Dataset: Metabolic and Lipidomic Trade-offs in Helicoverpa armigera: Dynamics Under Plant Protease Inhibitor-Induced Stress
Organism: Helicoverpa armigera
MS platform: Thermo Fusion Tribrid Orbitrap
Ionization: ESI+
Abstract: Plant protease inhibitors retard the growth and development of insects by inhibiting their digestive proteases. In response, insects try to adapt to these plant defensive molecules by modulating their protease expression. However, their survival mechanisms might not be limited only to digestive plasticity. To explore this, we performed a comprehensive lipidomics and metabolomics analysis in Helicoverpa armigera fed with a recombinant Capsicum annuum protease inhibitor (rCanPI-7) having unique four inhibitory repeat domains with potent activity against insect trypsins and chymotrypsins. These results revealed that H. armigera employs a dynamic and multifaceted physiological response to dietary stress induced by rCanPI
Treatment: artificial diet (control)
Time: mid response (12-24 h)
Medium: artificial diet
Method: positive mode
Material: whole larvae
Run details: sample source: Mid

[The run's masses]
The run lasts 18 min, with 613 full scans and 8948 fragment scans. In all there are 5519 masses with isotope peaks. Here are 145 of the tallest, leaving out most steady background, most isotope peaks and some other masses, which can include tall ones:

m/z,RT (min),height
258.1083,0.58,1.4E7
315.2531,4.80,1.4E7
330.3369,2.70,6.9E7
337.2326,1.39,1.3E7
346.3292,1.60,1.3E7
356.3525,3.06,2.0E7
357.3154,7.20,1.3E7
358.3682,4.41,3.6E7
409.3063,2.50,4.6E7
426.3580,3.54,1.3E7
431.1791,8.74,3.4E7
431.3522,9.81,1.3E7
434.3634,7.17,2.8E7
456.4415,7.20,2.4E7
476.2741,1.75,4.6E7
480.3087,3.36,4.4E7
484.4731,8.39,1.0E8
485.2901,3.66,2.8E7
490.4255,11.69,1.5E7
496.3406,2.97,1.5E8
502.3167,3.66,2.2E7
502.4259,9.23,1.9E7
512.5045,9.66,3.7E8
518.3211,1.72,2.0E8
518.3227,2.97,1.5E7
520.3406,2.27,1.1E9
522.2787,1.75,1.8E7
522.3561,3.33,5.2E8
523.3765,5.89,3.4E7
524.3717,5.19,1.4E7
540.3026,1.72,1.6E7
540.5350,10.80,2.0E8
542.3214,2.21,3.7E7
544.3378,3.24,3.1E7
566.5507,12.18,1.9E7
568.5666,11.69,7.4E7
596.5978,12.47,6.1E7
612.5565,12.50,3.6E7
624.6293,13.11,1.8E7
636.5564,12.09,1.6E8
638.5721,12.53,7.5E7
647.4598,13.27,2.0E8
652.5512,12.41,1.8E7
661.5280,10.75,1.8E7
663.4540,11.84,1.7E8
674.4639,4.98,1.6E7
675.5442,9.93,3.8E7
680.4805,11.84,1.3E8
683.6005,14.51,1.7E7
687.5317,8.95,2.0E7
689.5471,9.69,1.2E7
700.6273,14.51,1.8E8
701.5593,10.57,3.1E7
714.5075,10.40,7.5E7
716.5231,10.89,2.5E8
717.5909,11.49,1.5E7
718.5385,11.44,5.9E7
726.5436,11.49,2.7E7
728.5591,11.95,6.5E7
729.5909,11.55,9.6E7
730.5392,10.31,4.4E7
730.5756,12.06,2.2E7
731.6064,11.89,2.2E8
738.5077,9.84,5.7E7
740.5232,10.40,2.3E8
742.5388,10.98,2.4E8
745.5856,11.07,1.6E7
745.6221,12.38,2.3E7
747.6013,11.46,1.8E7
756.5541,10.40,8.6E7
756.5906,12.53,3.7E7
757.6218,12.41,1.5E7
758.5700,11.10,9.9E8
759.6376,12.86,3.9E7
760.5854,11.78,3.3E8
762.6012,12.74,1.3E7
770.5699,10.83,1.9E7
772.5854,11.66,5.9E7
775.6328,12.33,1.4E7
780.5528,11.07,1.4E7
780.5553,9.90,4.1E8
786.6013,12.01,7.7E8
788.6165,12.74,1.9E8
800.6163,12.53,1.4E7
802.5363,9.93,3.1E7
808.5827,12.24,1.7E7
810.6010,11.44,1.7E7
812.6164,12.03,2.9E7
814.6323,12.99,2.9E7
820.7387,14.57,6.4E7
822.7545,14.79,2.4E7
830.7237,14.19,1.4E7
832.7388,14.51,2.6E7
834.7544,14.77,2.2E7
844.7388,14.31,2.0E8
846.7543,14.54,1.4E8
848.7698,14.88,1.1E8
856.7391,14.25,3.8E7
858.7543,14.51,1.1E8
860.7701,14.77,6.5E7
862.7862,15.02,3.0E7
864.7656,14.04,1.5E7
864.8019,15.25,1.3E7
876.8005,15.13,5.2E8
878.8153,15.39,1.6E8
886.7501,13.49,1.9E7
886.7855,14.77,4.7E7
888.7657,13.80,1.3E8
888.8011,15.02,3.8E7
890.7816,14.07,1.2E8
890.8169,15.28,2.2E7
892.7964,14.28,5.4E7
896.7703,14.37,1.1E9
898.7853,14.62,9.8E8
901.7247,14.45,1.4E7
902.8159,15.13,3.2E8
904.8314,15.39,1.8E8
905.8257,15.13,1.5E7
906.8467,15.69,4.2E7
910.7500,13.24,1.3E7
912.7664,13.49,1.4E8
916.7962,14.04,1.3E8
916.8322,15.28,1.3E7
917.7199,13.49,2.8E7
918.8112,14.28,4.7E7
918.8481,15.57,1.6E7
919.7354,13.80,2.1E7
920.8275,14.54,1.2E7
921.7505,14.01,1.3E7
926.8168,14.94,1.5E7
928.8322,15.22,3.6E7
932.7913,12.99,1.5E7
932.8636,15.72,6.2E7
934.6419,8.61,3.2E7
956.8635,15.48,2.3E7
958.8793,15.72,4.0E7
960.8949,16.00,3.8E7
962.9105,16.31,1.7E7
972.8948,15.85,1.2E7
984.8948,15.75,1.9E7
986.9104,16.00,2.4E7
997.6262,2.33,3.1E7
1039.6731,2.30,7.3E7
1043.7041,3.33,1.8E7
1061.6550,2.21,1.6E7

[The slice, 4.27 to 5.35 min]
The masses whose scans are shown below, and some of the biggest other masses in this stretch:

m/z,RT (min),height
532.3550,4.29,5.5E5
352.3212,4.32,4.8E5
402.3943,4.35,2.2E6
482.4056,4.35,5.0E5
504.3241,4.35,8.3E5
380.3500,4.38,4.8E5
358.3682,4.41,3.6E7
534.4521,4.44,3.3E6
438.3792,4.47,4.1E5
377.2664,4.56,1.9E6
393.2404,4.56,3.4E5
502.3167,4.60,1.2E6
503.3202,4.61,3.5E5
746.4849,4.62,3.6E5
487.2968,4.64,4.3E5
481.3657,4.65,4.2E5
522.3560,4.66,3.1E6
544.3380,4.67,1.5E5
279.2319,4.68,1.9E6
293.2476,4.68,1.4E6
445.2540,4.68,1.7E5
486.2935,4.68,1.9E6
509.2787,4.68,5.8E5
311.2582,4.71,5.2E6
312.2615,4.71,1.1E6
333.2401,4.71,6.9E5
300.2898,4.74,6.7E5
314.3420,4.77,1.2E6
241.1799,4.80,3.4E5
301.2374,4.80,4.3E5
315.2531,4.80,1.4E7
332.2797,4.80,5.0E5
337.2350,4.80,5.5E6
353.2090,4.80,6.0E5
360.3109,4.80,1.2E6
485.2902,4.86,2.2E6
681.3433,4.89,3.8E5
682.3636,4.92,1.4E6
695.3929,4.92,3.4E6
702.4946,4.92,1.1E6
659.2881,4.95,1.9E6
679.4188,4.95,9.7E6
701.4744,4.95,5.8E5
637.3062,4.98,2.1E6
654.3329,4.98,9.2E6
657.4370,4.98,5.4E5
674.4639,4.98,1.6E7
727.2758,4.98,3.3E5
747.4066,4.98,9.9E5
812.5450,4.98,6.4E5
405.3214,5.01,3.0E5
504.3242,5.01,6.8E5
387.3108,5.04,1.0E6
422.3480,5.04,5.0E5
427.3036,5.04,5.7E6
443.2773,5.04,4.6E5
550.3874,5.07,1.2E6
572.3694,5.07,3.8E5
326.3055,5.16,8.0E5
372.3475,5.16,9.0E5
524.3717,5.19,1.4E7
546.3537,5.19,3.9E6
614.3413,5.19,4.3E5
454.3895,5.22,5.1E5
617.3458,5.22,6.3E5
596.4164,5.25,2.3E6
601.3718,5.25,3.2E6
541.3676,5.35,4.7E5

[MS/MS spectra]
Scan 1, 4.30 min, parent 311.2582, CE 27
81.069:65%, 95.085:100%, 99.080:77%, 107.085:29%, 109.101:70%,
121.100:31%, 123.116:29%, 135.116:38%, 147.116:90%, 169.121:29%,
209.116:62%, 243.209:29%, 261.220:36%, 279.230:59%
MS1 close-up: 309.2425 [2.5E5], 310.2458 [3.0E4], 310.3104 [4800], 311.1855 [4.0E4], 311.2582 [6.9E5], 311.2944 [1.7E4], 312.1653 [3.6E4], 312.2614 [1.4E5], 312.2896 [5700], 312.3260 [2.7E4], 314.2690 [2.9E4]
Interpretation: A weak lead: FA 18:2;O methyl ester, C19H34O3, [M+H]+. Estimated probability 0.52.
Annotated peaks: 81.069 C6H9+; 95.085 C7H11+; 99.080 C6H11O+; 107.085 C8H11+; 109.101 C8H13+; 121.100 C9H13+; 123.116 C9H15+; 135.116 C10H15+; 147.116 C11H15+; 169.121 C10H17O2+; 243.209 C18H27+; 261.220 C18H29O+; 279.230 C18H31O2+ (loss of CH4O)

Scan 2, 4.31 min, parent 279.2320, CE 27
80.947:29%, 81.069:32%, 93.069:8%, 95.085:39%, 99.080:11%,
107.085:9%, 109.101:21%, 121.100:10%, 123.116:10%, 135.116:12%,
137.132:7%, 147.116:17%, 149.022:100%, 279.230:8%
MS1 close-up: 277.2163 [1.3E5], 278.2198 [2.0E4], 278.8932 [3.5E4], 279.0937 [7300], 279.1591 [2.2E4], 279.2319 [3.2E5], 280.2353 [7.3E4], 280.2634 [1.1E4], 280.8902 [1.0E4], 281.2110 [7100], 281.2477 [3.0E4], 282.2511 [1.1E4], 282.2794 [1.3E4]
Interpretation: Composition C18H31O2+; not identified further. Estimated probability 1.00. Class: Fatty Acyls.
Annotated peaks: 81.069 C6H9+; 93.069 C7H9+; 95.085 C7H11+; 99.080 C6H11O+; 107.085 C8H11+; 109.101 C8H13+; 121.100 C9H13+; 123.116 C9H15+; 135.116 C10H15+; 137.132 C10H17+; 147.116 C11H15+; 279.230 precursor

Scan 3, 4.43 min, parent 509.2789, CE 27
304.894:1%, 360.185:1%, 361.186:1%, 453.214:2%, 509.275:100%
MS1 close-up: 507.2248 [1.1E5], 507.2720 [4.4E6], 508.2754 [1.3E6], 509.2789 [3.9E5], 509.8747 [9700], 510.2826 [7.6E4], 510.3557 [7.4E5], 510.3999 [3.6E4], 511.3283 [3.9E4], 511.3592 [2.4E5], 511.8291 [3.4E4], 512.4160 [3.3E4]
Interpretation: Tentative composition C29H40NaO6+. What was isolated is the M+2 isotope of that ion.

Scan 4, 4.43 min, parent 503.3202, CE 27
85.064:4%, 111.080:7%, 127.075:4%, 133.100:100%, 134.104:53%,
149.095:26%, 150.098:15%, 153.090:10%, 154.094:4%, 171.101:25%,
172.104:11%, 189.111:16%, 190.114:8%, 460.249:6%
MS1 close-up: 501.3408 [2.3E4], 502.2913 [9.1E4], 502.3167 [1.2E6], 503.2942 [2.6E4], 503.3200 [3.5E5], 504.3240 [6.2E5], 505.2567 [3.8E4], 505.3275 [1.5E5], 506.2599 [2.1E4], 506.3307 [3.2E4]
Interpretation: [M+NH4]+ of C29H40O6, probably CCCc1ccc(C2OC(C(O)CO)C3OC(c4ccc(CCC)cc4)OC(CCC)C3O2)cc1. What was isolated is the M+1 isotope of that ion. Estimated probability 0.75.

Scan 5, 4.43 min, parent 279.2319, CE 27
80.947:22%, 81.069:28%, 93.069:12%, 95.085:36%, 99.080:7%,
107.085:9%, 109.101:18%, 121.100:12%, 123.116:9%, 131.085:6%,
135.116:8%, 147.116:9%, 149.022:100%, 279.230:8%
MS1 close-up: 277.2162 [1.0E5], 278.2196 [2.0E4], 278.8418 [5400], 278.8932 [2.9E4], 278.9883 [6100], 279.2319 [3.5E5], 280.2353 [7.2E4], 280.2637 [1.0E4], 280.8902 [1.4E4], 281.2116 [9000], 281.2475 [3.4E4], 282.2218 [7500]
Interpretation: Composition C18H31O2+; not identified further. Some main peaks are unassigned, so the spectrum may be mixed.

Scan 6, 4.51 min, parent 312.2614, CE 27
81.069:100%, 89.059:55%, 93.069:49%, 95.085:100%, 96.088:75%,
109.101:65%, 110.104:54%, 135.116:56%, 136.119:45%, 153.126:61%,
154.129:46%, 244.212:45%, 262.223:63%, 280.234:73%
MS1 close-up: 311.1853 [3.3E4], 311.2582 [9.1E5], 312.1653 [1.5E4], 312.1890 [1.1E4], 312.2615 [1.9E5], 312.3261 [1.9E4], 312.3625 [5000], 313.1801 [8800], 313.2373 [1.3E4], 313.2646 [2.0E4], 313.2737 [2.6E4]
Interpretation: Composition C19H35O3+; not identified further. What was isolated is the M+1 isotope of that ion.

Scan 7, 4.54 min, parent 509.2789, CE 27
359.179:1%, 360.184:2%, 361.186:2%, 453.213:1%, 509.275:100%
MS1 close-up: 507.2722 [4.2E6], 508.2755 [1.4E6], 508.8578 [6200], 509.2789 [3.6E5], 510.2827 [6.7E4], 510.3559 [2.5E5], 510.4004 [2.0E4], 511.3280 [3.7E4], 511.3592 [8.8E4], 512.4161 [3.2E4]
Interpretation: Tentative composition C29H40NaO6+. What was isolated is the M+2 isotope of that ion.

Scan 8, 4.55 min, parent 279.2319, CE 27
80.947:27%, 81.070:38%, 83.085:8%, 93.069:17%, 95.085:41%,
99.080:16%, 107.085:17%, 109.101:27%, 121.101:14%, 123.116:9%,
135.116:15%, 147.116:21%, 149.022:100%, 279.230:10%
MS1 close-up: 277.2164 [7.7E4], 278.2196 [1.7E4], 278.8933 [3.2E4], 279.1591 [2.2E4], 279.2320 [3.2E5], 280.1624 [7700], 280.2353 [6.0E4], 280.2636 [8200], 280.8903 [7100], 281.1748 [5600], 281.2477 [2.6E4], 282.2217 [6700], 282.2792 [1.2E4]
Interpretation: Composition C18H31O2+; not identified further. Estimated probability 1.00.
Annotated peaks: 81.070 C6H9+; 83.085 C6H11+; 93.069 C7H9+; 95.085 C7H11+; 99.080 C6H11O+; 107.085 C8H11+; 109.101 C8H13+; 121.101 C9H13+; 123.116 C9H15+; 135.116 C10H15+; 147.116 C11H15+; 279.230 precursor

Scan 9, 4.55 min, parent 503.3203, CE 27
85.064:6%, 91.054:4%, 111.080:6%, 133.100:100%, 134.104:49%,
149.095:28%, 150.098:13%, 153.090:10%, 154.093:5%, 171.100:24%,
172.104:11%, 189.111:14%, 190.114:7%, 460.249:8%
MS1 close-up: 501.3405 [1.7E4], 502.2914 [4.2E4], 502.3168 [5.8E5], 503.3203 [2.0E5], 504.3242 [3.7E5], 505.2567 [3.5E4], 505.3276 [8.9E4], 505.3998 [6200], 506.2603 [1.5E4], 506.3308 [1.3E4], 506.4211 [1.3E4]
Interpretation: [M+NH4]+ of C29H40O6, probably CCCc1ccc(C2OC(C(O)CO)C3OC(c4ccc(CCC)cc4)OC(CCC)C3O2)cc1. What was isolated is the M+1 isotope of that ion. Estimated probability 0.75.

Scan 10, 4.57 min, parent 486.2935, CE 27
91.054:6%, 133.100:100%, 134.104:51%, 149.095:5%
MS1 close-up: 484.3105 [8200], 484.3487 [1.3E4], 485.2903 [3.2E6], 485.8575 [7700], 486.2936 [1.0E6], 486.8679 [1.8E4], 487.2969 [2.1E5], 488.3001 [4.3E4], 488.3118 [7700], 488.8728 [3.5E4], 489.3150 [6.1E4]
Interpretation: [M+H]+ of C29H40O6; best candidate, uncertain: CCCc1ccc(C2OC(C(O)CO)C3OC(c4ccc(CCC)cc4)OC(CCC)C3O2)cc1. What was isolated is the M+1 isotope of that ion. Estimated probability 0.69.

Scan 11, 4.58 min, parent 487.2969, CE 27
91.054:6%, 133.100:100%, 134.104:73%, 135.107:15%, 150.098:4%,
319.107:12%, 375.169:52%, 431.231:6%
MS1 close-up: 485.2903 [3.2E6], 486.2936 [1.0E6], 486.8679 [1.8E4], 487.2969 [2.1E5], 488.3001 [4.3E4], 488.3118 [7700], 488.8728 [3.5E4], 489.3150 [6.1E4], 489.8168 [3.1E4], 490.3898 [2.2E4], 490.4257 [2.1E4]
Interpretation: Composition C29H41O6+; not identified further. What was isolated is the M+2 isotope of that ion.

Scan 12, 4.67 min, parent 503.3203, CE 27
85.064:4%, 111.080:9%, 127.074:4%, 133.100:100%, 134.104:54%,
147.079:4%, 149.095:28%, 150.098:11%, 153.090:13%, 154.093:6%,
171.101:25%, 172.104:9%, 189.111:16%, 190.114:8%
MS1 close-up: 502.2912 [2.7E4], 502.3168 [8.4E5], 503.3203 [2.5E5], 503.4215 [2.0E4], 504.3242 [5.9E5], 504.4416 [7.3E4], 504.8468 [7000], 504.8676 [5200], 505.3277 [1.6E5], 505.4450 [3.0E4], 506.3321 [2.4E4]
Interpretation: [M+NH4]+ of C29H40O6, probably CCCc1ccc(C2OC(C(O)CO)C3OC(c4ccc(CCC)cc4)OC(CCC)C3O2)cc1. Estimated probability 0.75. Class: Benzene and substituted derivatives. What was isolated is the M+1 isotope of that ion.

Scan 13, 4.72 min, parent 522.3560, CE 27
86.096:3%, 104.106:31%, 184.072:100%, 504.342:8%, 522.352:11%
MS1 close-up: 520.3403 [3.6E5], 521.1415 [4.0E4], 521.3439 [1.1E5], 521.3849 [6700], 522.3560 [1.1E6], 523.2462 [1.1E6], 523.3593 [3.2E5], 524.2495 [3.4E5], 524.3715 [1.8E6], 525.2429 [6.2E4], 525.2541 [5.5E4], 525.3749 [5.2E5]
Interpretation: [M+H]+ of LPC 18:1, C26H52NO7P (rule-based lipid annotation).
Annotated peaks: 104.106 C5H14NO+; 184.072 C5H15NO4P+; 504.342 C26H51NO6P+ (loss of H2O); 522.352 precursor

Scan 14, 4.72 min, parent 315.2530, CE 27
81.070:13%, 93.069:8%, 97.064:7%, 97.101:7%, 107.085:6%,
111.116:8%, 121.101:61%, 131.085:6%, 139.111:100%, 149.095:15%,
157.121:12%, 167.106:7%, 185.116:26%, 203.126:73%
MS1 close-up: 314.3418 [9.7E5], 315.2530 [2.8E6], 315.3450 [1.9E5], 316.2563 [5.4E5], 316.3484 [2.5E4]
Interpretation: Neutral formula C18H34O4 ([M+H]+); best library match Dibutyl sebacate, SMILES CCCCOC(=O)CCCCCCCCC(=O)OCCCC.
Annotated peaks: 81.070 C6H9+; 93.069 C7H9+; 97.064 C6H9O+; 97.101 C7H13+; 107.085 C8H11+; 111.116 C8H15+; 121.101 C9H13+; 131.085 C10H11+; 139.111 C9H15O+; 149.095 C10H13O+; 157.121 C9H17O2+ (piece *CCCCC(=O)OCCCC); 167.106 C10H15O2+; 185.116 C10H17O3+; 203.126 C10H19O4+

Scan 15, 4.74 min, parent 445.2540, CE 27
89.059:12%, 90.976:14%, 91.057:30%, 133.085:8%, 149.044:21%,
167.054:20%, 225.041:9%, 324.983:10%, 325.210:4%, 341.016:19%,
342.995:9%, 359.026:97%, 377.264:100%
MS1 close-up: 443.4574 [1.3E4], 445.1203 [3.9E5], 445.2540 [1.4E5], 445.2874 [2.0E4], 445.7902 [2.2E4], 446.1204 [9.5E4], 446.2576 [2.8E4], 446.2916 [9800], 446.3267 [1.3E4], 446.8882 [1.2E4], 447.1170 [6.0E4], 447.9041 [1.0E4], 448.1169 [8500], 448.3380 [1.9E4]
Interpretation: Small ions: 149.044 C5H9O5+, 133.085 C6H13O3+, 89.059 C4H9O2+. The spectrum may be mixed.

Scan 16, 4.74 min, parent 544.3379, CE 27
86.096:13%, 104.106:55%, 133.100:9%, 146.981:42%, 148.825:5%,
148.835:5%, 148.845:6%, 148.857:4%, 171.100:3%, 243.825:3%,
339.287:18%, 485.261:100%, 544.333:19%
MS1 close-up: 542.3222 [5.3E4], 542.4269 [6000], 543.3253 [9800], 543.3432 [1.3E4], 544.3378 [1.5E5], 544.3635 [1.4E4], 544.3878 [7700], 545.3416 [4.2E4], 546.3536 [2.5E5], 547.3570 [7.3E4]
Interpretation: [M+Na]+ of LPC 18:1, C26H52NO7P; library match, given at the level the spectrum supports.
Annotated peaks: 86.096 C5H12N+; 104.106 C5H14NO+; 146.981 C2H5NaO4P+; 485.261 C23H43NaO7P+ (loss of C3H9N); 544.333 precursor

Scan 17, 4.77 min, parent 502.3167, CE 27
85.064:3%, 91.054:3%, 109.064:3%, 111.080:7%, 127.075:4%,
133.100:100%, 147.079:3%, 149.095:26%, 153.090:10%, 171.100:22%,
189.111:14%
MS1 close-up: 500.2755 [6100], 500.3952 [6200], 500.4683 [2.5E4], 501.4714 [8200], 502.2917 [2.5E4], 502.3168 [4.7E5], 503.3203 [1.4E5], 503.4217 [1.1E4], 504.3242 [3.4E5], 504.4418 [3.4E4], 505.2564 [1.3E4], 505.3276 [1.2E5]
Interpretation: C29H40O6, [M+NH4]+: CCCc1ccc(C2OC(C(O)CO)C3OC(c4ccc(CCC)cc4)OC(CCC)C3O2)cc1 or an isomer (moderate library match).
Annotated peaks: 85.064 C5H9O+; 91.054 C7H7+; 109.064 C7H9O+; 133.100 C10H13+; 147.079 C10H11O+; 149.095 C10H13O+; 153.090 C9H13O2+; 171.100 C9H15O3+; 189.111 C9H17O4+

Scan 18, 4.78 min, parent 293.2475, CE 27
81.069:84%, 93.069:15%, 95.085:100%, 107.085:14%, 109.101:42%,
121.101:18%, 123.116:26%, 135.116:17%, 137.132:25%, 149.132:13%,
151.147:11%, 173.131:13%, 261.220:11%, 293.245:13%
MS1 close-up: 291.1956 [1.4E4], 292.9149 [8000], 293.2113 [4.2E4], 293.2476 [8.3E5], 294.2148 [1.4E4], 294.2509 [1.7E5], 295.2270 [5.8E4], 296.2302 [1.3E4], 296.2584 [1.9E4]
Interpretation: This mass peaks at the same time as that of scan 1, and together they fit one molecule, C19H34O3, as [M+H]+ there and [M+H-H2O]+ here. So this ion is probably C19H33O2+.
Annotated peaks: 81.069 C6H9+; 93.069 C7H9+; 95.085 C7H11+; 107.085 C8H11+; 109.101 C8H13+; 121.101 C9H13+; 123.116 C9H15+; 135.116 C10H15+; 137.132 C10H17+; 149.132 C11H17+; 151.147 C11H19+; 261.220 C18H29O+ (loss of CH4O); 293.245 precursor

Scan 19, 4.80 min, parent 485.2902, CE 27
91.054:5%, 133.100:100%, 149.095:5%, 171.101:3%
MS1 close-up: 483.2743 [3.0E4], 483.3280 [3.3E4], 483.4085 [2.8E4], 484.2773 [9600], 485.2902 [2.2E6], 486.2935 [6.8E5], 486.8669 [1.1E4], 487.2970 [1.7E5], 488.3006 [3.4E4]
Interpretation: Level 3: C29H40O6 | [M+H]+ | CCCc1ccc(C2OC(C(O)CO)C3OC(c4ccc(CCC)cc4)OC(CCC)C3O2)cc1 or isomer.
Annotated peaks: 91.054 C7H7+; 133.100 C10H13+; 149.095 C10H13O+

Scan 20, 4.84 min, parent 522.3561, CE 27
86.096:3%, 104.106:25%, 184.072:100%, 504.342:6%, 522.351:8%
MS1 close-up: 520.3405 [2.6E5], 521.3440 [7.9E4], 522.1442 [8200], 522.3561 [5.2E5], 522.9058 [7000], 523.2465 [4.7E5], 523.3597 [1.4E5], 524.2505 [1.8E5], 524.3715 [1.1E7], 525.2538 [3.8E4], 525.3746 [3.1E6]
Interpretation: LPC 18:1, C26H52NO7P, [M+H]+; lysophosphatidylcholine by its class-specific fragments.
Annotated peaks: 104.106 C5H14NO+; 184.072 C5H15NO4P+; 504.342 C26H51NO6P+ (loss of H2O); 522.351 precursor

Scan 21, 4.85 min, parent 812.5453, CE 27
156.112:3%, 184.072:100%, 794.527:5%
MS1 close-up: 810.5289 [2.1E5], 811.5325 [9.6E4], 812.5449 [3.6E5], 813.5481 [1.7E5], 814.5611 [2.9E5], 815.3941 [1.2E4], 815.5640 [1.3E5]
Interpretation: Composition C44H79NO10P+; not identified further. Estimated probability 0.93. Class: Glycerophospholipids. A better scan would help confirm this.
Annotated peaks: 184.072 C5H15NO4P+; 794.527 C44H77NO9P+ (loss of H2O)

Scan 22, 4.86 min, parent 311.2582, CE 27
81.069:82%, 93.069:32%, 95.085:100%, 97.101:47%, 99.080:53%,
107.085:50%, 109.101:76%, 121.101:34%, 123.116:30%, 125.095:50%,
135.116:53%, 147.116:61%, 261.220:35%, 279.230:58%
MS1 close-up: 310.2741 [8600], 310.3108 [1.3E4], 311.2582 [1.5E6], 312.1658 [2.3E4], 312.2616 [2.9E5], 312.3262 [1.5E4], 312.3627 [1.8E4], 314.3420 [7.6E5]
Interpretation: Level 3: related to FA 18:2;O, with +CH2 (+14.0157 Da). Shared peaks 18, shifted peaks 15. So [M+H]+ of C19H34O3. Suggests one more CH2 (methylated form or homolog). The link is tentative.
Annotated peaks: 81.069 C6H9+; 93.069 C7H9+; 95.085 C7H11+; 97.101 C7H13+; 99.080 C6H11O+; 107.085 C8H11+; 109.101 C8H13+; 121.101 C9H13+; 123.116 C9H15+; 125.095 C8H13O+; 135.116 C10H15+; 147.116 C11H15+; 261.220 C18H29O+; 279.230 C18H31O2+ (loss of CH4O)

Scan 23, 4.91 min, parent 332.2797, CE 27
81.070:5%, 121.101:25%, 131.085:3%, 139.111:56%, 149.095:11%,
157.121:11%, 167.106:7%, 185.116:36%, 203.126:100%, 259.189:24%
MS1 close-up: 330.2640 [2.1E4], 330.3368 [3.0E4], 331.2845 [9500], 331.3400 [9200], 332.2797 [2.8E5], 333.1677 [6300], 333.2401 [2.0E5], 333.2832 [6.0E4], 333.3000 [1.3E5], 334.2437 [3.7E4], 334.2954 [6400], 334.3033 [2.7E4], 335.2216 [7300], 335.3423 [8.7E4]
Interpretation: Appears at about the same time as scan 14, and together they fit one molecule, C18H34O4, as [M+H]+ there and [M+NH4]+ here. The ion is then C18H38NO4+.
Annotated peaks: 81.070 C6H9+; 121.101 C9H13+; 139.111 C9H15O+; 149.095 C10H13O+; 157.121 C9H17O2+; 167.106 C10H15O2+; 203.126 C10H19O4+; 259.189 C14H27O4+ (loss of C4H11N)

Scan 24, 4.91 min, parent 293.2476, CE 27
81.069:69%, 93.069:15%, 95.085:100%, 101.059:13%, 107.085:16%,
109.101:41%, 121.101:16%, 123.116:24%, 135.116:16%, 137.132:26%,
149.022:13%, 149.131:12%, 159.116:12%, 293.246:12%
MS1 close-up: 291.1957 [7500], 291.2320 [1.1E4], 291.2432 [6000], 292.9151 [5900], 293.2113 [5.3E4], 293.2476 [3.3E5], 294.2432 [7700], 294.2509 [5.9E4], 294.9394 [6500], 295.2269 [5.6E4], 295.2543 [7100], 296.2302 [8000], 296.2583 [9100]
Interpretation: This mass peaks at the same time as that of scan 1, and together they fit one molecule, C19H34O3, as [M+H]+ there and [M+H-H2O]+ here. So this ion is probably C19H33O2+.
Annotated peaks: 81.069 C6H9+; 93.069 C7H9+; 95.085 C7H11+; 101.059 C5H9O2+; 107.085 C8H11+; 109.101 C8H13+; 121.101 C9H13+; 123.116 C9H15+; 135.116 C10H15+; 137.132 C10H17+; 149.131 C11H17+; 159.116 C12H15+; 293.246 precursor

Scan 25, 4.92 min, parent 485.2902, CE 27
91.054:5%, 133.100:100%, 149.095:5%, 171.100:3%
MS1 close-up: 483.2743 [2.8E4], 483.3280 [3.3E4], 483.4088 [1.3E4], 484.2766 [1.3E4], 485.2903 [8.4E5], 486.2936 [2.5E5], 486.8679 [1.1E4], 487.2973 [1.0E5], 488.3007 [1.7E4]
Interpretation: [M+H]+ of C29H40O6; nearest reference CCCc1ccc(C2OC(C(O)CO)C3OC(c4ccc(CCC)cc4)OC(CCC)C3O2)cc1, or a close isomer.
Annotated peaks: 91.054 C7H7+; 133.100 C10H13+; 149.095 C10H13O+

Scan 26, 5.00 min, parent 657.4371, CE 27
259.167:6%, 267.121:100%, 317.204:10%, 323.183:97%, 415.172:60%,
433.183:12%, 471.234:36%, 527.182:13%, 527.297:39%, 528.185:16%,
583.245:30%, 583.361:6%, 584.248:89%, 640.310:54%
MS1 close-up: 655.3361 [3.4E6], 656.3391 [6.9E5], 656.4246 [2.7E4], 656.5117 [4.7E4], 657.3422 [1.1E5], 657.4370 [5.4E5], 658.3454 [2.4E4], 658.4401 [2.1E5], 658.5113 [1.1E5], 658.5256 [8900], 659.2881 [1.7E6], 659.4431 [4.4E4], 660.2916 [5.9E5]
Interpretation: [M+H]+ of C39H60O8; best candidate, uncertain: CC(C)(C)c1cc(CCC(=O)OCC(CO)(CO)COC(=O)CCc2cc(C(C)(C)C)c(O)c(C(C)(C)C)c2)cc(C(C)(C)C)c1O. Estimated probability 0.68.
Annotated peaks: 259.167 C17H23O2+; 267.121 C14H19O5+; 323.183 C18H27O5+; 415.172 C23H27O7+; 433.183 C23H29O8+; 471.234 C27H35O7+; 527.297 C31H43O7+; 583.361 C35H51O7+ (loss of C4H10O)
Structure candidates for C39H60O8 [M+H]+, most likely first: CC(C)(C)c1cc(CCC(=O)OCC(CO)(CO)COC(=O)CCc2cc(C(C)(C)C)c(O)c(C(C)(C)C)c2)cc(C(C)(C)C)c1O 68%; none of these 32%

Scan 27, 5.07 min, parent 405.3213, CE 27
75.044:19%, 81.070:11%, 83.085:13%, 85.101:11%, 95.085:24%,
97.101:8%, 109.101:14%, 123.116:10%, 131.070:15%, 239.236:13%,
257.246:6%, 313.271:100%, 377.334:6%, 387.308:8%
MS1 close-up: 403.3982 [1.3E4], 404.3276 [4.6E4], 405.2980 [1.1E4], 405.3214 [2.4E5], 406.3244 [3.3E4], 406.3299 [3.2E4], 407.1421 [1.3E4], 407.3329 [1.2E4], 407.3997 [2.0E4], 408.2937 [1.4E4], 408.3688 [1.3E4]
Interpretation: [M+H]+ of C22H44O6; a weak lead is [3-(2,3-dihydroxypropoxy)-2-hydroxypropyl] hexadecanoate, CCCCCCCCCCCCCCCC(=O)OCC(O)COCC(O)CO or something close to it. Estimated probability 0.51.
Annotated peaks: 75.044 C3H7O2+; 81.070 C6H9+; 83.085 C6H11+; 85.101 C6H13+; 95.085 C7H11+; 97.101 C7H13+; 109.101 C8H13+; 123.116 C9H15+; 131.070 C6H11O3+; 239.236 C16H31O+; 257.246 C16H33O2+; 313.271 C19H37O3+ (loss of C3H8O3); 387.308 C22H43O5+ (loss of H2O)
Structure candidates for C22H44O6 [M+H]+, most likely first: [3-(2,3-dihydroxypropoxy)-2-hydroxypropyl] hexadecanoate, CCCCCCCCCCCCCCCC(=O)OCC(O)COCC(O)CO 29%; CCCCCCCCCCCCCCCC(=O)OC(CO)COCC(O)CO (in silico) 3%; none of these 68%

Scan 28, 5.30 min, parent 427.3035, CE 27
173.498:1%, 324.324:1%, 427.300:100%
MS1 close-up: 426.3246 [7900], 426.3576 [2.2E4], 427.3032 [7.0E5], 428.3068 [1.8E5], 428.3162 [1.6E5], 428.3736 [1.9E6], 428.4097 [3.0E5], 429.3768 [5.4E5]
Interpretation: This mass peaks at the same time as that of scan 27, and together they fit one molecule, C22H44O6, as [M+H]+ there and [M+Na]+ here. That would make the ion C22H44NaO6+.

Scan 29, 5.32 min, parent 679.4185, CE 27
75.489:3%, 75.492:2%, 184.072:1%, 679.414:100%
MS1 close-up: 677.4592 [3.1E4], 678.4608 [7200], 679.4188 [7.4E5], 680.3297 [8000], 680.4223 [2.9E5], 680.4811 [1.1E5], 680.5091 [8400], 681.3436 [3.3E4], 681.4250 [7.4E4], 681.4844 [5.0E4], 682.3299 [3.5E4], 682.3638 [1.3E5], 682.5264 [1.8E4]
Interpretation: This mass peaks at the same time as that of scan 26, and together they fit one molecule, C39H60O8, as [M+H]+ there and [M+Na]+ here. That would make the ion C39H60NaO8+.

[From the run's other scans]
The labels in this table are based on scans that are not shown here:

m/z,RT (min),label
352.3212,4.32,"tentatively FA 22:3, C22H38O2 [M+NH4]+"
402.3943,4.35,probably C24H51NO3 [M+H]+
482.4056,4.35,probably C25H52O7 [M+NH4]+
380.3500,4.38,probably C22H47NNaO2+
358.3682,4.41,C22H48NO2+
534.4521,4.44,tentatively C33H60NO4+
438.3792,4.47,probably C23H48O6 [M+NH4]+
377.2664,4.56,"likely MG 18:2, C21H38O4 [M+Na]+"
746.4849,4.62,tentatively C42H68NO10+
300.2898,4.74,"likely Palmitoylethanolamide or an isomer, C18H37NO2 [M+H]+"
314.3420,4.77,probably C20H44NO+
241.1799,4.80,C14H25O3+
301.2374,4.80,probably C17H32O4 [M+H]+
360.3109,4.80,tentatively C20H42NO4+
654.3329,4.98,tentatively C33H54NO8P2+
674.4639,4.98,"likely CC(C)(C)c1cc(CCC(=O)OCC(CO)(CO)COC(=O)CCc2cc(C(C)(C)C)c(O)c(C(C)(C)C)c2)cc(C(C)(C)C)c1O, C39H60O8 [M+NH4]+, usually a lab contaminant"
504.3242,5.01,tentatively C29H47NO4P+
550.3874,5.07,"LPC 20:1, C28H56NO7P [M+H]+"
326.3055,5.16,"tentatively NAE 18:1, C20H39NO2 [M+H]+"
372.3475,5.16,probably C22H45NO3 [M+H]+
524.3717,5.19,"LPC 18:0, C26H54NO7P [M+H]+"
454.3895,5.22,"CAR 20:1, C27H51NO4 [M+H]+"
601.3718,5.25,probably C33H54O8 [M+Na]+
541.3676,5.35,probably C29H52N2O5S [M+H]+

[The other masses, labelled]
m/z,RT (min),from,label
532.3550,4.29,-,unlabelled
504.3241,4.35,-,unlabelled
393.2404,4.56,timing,probably [M+K]+ of the molecule that gives 377.2664 (likely MG 18:2)
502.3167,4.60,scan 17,"tentatively CCCc1ccc(C2OC(C(O)CO)C3OC(c4ccc(CCC)cc4)OC(CCC)C3O2)cc1 or an isomer, C29H40O6 [M+NH4]+"
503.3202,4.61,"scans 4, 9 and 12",perhaps an isotope peak of C29H44NO6+
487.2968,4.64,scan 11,perhaps an isotope peak of C29H41O6+
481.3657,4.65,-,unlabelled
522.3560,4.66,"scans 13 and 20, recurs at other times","LPC 18:1, C26H52NO7P [M+H]+ (perhaps background, or a peak's tail)"
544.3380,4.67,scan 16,"putatively LPC 18:1, C26H52NO7P [M+Na]+"
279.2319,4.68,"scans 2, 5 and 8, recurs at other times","C18H31O2+ (perhaps background, or a peak's tail)"
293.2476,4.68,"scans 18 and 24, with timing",probably [M+H-H2O]+ of the molecule that gives 311.2582 (tentatively FA 18:2;O methyl ester)
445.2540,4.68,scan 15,unlabelled
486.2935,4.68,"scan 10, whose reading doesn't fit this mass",unlabelled
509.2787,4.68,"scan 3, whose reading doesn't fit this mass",unlabelled
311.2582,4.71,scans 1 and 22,"tentatively FA 18:2;O methyl ester, C19H34O3 [M+H]+"
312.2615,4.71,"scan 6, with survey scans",probably an isotope peak of 311.2582
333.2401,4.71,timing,probably [M+Na]+ of the molecule that gives 311.2582 (tentatively FA 18:2;O methyl ester)
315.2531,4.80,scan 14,"putatively Dibutyl sebacate, C18H34O4 [M+H]+, usually a lab contaminant"
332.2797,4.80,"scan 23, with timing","probably [M+NH4]+ of the molecule that gives 315.2531 (putatively Dibutyl sebacate), usually a lab contaminant"
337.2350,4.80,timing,"probably [M+Na]+ of the molecule that gives 315.2531 (putatively Dibutyl sebacate), usually a lab contaminant"
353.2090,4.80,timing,"probably [M+K]+ of the molecule that gives 315.2531 (putatively Dibutyl sebacate), usually a lab contaminant"
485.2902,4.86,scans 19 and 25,"tentatively CCCc1ccc(C2OC(C(O)CO)C3OC(c4ccc(CCC)cc4)OC(CCC)C3O2)cc1 or an isomer, C29H40O6 [M+H]+"
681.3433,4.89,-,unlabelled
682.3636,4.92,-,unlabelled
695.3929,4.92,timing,"probably [M+K]+ of the molecule that gives 674.4639 (C39H60O8), usually a lab contaminant"
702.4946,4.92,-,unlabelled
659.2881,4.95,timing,probably [M+Na]+ of the molecule that gives 654.3329 (tentatively C33H50O8P2)
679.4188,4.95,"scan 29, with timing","probably [M+Na]+ of the molecule that gives 674.4639 (C39H60O8), usually a lab contaminant"
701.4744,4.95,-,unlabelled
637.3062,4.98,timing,probably [M+H]+ of the molecule that gives 654.3329 (tentatively C33H50O8P2)
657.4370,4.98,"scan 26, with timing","probably [M+H]+ of the molecule that gives 674.4639 (C39H60O8), usually a lab contaminant"
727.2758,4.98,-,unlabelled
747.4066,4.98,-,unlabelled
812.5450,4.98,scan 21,probably C44H79NO10P+
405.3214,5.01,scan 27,"tentatively [3-(2,3-dihydroxypropoxy)-2-hydroxypropyl] hexadecanoate or an isomer, C22H44O6 [M+H]+, usually a lab contaminant"
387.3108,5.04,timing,"probably [M+H-H2O]+ of the molecule that gives 405.3214 (C22H44O6), usually a lab contaminant"
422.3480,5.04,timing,"probably [M+NH4]+ of the molecule that gives 405.3214 (C22H44O6), usually a lab contaminant"
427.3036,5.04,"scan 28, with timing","probably [M+Na]+ of the molecule that gives 405.3214 (C22H44O6), usually a lab contaminant"
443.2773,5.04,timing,"probably [M+K]+ of the molecule that gives 405.3214 (C22H44O6), usually a lab contaminant"
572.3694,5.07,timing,probably [M+Na]+ of the molecule that gives 550.3874 (LPC 20:1)
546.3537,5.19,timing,probably [M+Na]+ of the molecule that gives 524.3717 (LPC 18:0)
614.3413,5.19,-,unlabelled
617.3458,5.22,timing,probably [M+K]+ of the molecule that gives 601.3718 (C33H54O8)
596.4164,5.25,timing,probably [M+NH4]+ of the molecule that gives 601.3718 (C33H54O8)

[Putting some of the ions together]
- At 4.56 min, 2 masses probably come from one molecule, likely MG 18:2 (C21H38O4): 377.2664 [M+Na]+ and 393.2404 [M+K]+.
- At 4.71 min, 3 masses probably come from one molecule, tentatively FA 18:2;O methyl ester (C19H34O3): 311.2582 [M+H]+, 333.2401 [M+Na]+ and 293.2476 [M+H-H2O]+.
- At 4.80 min, 4 masses probably come from one molecule, putatively Dibutyl sebacate (C18H34O4), usually a lab contaminant: 315.2531 [M+H]+, 337.2350 [M+Na]+, 332.2797 [M+NH4]+ and 353.2090 [M+K]+.
- At 4.98 min, 4 masses probably come from one molecule, likely CC(C)(C)c1cc(CCC(=O)OCC(CO)(CO)COC(=O)CCc2cc(C(C)(C)C)c(O)c(C(C)(C)C)c2)cc(C(C)(C)C)c1O (C39H60O8), usually a lab contaminant: 674.4639 [M+NH4]+, 657.4370 [M+H]+, 679.4188 [M+Na]+ and 695.3929 [M+K]+.
- At 4.98 min, 3 masses probably come from one molecule, C33H50O8P2: 654.3329 [M+NH4]+, 637.3062 [M+H]+ and 659.2881 [M+Na]+.
- At 5.01 min, 5 masses probably come from one molecule, tentatively [3-(2,3-dihydroxypropoxy)-2-hydroxypropyl] hexadecanoate or an isomer (C22H44O6), usually a lab contaminant: 405.3214 [M+H]+, 427.3036 [M+Na]+, 422.3480 [M+NH4]+, 443.2773 [M+K]+ and 387.3108 [M+H-H2O]+.
- At 5.07 min, 2 masses probably come from one molecule, LPC 20:1 (C28H56NO7P): 550.3874 [M+H]+ and 572.3694 [M+Na]+.
- At 5.19 min, 2 masses probably come from one molecule, LPC 18:0 (C26H54NO7P): 524.3717 [M+H]+ and 546.3537 [M+Na]+.
- At 5.25 min, 3 masses probably come from one molecule, C33H54O8: 601.3718 [M+Na]+, 596.4164 [M+NH4]+ and 617.3458 [M+K]+.